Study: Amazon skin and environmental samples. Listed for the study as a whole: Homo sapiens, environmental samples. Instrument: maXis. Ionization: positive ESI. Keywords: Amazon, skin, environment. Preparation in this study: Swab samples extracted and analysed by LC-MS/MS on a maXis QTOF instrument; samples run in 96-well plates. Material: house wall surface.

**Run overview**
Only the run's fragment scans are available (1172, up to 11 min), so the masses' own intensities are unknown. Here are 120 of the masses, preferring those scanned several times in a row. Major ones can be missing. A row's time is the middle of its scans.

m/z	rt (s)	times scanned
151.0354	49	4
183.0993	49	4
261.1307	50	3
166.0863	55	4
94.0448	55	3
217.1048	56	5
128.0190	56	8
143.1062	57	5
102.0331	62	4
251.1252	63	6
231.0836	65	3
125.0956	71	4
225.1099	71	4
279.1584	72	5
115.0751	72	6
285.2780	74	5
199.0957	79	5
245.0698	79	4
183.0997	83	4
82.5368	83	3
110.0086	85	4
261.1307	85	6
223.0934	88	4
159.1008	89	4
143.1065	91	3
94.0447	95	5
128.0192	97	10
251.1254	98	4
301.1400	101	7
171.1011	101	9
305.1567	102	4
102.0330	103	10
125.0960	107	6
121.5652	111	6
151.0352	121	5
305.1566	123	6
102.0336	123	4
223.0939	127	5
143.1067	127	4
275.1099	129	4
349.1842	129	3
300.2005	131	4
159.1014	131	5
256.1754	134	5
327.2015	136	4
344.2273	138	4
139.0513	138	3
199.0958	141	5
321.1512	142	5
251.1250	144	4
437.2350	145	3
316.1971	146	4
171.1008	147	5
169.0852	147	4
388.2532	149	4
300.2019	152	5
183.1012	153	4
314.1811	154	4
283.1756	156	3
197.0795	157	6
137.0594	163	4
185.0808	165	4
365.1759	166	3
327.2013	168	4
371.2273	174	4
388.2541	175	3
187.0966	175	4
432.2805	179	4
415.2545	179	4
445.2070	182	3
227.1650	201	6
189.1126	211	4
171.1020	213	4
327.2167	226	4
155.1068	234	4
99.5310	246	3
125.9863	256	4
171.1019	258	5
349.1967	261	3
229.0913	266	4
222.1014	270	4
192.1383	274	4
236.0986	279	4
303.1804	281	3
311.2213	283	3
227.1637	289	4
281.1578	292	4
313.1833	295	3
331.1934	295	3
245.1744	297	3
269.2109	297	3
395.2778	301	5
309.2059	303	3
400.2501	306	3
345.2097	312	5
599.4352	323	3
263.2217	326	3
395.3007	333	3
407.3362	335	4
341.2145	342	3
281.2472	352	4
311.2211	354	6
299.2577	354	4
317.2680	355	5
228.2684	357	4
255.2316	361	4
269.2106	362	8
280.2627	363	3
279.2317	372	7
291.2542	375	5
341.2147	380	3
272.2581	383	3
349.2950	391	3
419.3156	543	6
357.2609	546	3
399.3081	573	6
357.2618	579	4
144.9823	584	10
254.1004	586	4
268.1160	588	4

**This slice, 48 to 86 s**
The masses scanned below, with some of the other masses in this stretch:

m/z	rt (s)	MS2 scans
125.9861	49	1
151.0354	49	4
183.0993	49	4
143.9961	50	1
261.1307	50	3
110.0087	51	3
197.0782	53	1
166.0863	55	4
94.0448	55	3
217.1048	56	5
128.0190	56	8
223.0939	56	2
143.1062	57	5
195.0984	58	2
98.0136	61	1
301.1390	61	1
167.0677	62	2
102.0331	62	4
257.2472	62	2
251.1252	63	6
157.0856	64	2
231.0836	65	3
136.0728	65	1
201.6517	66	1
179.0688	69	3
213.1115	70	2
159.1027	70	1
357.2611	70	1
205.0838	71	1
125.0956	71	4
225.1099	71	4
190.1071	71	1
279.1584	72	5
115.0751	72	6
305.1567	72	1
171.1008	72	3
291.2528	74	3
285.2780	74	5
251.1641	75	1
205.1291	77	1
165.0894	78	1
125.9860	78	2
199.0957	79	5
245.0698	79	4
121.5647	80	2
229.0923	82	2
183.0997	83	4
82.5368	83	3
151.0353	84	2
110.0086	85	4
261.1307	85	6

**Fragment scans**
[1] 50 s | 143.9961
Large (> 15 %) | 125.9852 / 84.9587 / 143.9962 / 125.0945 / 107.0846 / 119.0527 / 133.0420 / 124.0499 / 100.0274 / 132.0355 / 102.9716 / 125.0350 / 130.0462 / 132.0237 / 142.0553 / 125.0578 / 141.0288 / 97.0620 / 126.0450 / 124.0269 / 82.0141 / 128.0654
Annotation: Mass differences fit H2O to 125.9852.

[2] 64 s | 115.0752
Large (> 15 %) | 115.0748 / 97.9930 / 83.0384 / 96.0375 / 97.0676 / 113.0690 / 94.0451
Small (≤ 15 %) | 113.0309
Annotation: Likely formula C6H10O2 ([M+H]+, ion C6H11O2+).

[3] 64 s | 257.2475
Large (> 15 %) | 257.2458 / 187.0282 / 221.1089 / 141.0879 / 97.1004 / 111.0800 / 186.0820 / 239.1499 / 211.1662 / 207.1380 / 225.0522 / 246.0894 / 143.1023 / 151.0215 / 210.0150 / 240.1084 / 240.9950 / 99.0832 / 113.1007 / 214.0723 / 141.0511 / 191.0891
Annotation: Best ion formula, uncertain: C16H33O2+. Much of the strong signal is not assigned to this ion.

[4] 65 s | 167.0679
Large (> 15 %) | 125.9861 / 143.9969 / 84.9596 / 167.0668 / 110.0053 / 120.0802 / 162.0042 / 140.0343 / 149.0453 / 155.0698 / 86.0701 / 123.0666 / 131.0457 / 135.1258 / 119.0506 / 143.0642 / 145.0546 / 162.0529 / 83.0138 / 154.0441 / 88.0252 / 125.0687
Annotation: Mass differences fit 2 H2O to 131.0457.

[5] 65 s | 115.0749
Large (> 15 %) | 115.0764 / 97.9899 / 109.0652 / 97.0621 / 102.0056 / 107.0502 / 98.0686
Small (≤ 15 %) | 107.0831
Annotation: Best ion formula, uncertain: C6H11O2+. A better scan would help confirm this.

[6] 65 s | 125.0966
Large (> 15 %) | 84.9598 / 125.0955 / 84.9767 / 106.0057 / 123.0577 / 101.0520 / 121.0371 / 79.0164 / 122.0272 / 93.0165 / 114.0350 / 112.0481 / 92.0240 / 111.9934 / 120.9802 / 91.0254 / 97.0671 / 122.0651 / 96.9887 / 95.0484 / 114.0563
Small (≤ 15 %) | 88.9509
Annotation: Best ion formula, uncertain: C8H13O+. Much of the strong signal is not assigned to this ion.

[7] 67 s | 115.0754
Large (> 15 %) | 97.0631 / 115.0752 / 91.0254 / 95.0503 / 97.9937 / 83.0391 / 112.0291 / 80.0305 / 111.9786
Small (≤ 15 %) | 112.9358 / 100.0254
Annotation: Best ion formula, uncertain: C6H11O2+. A better scan would help confirm this.

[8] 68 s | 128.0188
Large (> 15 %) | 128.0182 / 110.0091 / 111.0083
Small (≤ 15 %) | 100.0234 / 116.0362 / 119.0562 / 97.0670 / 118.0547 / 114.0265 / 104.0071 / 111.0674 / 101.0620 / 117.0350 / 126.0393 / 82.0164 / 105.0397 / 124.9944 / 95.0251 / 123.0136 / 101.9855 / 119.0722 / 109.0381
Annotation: Mass differences fit H2O to 110.0091, CO to 100.0234.

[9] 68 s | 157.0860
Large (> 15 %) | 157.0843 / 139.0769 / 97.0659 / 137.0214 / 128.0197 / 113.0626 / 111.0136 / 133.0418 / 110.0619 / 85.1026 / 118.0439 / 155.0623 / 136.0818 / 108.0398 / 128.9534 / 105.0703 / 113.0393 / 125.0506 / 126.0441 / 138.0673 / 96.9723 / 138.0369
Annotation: Mass differences fit CH5N to 126.0441. Fragments with one fitting formula: 105.0703 C8H9+.

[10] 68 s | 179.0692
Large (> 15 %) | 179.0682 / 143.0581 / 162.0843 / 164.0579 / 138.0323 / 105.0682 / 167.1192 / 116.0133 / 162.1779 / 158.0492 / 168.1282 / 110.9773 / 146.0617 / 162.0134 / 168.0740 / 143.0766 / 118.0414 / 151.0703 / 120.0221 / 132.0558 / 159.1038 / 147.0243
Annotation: Best ion formula, uncertain: C8H12NaO3+. Another ion of the same compound would help confirm this. Much of the strong signal is not assigned to this ion.

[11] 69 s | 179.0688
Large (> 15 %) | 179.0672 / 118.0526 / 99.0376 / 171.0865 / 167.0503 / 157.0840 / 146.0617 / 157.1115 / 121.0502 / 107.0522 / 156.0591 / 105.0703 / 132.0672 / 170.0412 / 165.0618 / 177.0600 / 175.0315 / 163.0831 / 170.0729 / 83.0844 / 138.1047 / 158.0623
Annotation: Best ion formula, uncertain: C8H12NaO3+. Another ion of the same compound would help confirm this. Much of the strong signal is not assigned to this ion.

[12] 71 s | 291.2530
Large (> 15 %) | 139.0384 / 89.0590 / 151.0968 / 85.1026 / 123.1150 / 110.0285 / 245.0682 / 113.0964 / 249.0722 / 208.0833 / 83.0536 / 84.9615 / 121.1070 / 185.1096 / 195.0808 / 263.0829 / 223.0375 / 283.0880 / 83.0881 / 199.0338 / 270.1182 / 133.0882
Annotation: Best ion formula, uncertain: C16H35O4+. Much of the strong signal is not assigned to this ion.

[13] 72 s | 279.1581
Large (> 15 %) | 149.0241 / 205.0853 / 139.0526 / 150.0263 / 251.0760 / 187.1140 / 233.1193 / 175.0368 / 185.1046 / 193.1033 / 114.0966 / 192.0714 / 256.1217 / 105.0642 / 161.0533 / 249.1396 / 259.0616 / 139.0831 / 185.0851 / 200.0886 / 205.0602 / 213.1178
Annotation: The ion is C16H23O4+. A better scan would help confirm this. Much of the strong signal is not assigned to this ion.

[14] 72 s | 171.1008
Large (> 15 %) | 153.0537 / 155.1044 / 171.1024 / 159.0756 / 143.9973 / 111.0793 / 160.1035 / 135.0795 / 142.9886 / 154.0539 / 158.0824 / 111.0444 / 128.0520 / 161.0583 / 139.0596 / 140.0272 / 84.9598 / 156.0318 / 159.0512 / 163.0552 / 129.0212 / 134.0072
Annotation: The ion is C9H15O3+. A better scan would help confirm this. Much of the strong signal is not assigned to this ion.

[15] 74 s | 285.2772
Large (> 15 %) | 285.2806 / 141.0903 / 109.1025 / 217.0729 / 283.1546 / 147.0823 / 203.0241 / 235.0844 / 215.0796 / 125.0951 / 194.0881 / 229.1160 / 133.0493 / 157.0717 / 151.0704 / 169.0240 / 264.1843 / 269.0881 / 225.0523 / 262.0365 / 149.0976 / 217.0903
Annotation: Best ion formula, uncertain: C18H37O2+. A better scan would help confirm this. Much of the strong signal is not assigned to this ion.

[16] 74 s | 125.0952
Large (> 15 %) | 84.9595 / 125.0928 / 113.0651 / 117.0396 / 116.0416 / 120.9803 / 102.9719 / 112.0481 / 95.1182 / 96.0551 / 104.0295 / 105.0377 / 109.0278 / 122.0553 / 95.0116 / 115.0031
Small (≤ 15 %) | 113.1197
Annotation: Fragments with one fitting formula: 96.0551 C4H6N3+.

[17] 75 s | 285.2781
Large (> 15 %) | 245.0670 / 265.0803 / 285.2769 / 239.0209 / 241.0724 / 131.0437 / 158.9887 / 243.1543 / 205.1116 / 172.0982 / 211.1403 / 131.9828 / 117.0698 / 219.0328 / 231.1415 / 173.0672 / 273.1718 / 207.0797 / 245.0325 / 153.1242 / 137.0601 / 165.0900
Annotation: Best ion formula, uncertain: C18H37O2+. A better scan would help confirm this. Much of the strong signal is not assigned to this ion.

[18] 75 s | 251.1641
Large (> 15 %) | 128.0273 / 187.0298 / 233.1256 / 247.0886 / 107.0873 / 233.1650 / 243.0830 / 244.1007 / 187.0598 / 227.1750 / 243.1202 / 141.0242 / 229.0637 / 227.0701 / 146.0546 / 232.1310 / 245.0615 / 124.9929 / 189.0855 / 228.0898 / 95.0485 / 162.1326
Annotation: Best ion formula, uncertain: C15H23O3+. Much of the strong signal is not assigned to this ion.

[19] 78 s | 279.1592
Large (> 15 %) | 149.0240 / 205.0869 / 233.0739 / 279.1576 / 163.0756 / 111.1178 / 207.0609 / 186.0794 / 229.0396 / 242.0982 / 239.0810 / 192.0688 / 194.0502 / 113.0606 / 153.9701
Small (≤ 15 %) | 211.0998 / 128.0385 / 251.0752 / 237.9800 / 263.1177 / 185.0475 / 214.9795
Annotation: Likely formula C16H22O4 ([M+H]+, ion C16H23O4+). Much of the strong signal is not assigned to this ion.

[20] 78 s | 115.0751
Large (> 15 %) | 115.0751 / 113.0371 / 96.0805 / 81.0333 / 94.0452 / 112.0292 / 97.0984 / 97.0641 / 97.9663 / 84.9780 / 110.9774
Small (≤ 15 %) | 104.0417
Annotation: Best ion formula, uncertain: C6H11O2+.

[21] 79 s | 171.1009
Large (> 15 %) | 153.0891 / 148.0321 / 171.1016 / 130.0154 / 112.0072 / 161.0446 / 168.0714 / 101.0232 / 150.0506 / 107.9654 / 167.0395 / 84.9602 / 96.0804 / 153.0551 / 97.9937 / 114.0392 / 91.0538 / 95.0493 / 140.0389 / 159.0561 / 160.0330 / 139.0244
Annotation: Best ion formula, uncertain: C9H15O3+. A better scan would help confirm this. Much of the strong signal is not assigned to this ion.

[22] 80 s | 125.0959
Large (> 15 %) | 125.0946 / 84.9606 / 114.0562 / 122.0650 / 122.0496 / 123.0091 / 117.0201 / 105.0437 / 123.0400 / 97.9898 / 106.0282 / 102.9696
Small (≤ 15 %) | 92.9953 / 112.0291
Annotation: Best ion formula, uncertain: C8H13O+. A better scan would help confirm this. Much of the strong signal is not assigned to this ion.

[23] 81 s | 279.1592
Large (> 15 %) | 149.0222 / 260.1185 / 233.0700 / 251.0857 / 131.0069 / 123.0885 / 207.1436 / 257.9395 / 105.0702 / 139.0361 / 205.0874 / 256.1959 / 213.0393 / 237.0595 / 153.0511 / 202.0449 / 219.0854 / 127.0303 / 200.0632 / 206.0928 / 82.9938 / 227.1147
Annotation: Likely formula C16H22O4 ([M+H]+, ion C16H23O4+). Much of the strong signal is not assigned to this ion.

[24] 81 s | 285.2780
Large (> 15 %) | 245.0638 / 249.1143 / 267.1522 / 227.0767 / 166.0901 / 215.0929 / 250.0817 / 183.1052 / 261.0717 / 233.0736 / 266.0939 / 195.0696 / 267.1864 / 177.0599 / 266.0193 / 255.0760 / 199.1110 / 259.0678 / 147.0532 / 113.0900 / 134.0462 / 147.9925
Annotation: Best ion formula, uncertain: C18H37O2+. A better scan would help confirm this. Much of the strong signal is not assigned to this ion.

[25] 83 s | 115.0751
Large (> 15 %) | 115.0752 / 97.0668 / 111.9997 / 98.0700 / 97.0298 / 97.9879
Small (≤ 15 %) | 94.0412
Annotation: Likely formula C6H10O2 ([M+H]+, ion C6H11O2+).

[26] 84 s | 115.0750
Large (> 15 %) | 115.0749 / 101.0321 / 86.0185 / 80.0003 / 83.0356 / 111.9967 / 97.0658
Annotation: Best ion formula, uncertain: C6H11O2+. A better scan would help confirm this.

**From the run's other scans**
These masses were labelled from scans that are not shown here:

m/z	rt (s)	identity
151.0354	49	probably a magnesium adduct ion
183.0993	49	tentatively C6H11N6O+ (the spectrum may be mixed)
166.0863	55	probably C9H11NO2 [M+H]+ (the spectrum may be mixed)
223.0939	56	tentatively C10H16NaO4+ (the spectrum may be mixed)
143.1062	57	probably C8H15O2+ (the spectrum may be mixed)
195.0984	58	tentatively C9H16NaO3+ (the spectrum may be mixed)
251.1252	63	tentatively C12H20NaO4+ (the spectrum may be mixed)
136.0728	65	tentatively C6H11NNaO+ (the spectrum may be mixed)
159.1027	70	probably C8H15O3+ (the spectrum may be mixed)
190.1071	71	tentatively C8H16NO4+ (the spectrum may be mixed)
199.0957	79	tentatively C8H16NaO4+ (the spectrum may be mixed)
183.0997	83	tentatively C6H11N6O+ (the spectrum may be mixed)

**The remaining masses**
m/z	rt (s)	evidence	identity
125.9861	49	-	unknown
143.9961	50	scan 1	unknown
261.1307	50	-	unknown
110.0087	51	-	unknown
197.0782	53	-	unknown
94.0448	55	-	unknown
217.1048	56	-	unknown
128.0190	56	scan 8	unknown
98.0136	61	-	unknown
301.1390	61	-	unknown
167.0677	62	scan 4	unknown
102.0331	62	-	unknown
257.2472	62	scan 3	tentatively C16H33O2+ (the spectrum may be mixed)
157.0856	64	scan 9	unknown
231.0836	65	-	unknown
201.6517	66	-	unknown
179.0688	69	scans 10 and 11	tentatively C8H12NaO3+ (the spectrum may be mixed)
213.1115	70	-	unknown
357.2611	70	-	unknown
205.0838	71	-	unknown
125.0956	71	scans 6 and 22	tentatively C8H13O+ (the spectrum may be mixed)
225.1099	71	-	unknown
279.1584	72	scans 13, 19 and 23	probably C16H22O4 [M+H]+ (the spectrum may be mixed)
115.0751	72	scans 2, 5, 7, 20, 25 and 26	probably C6H10O2 [M+H]+
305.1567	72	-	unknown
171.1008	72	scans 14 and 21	probably C9H15O3+ (the spectrum may be mixed)
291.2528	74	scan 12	tentatively C16H35O4+ (the spectrum may be mixed)
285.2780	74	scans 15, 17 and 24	tentatively C18H37O2+ (the spectrum may be mixed)
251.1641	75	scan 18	tentatively C15H23O3+ (the spectrum may be mixed)
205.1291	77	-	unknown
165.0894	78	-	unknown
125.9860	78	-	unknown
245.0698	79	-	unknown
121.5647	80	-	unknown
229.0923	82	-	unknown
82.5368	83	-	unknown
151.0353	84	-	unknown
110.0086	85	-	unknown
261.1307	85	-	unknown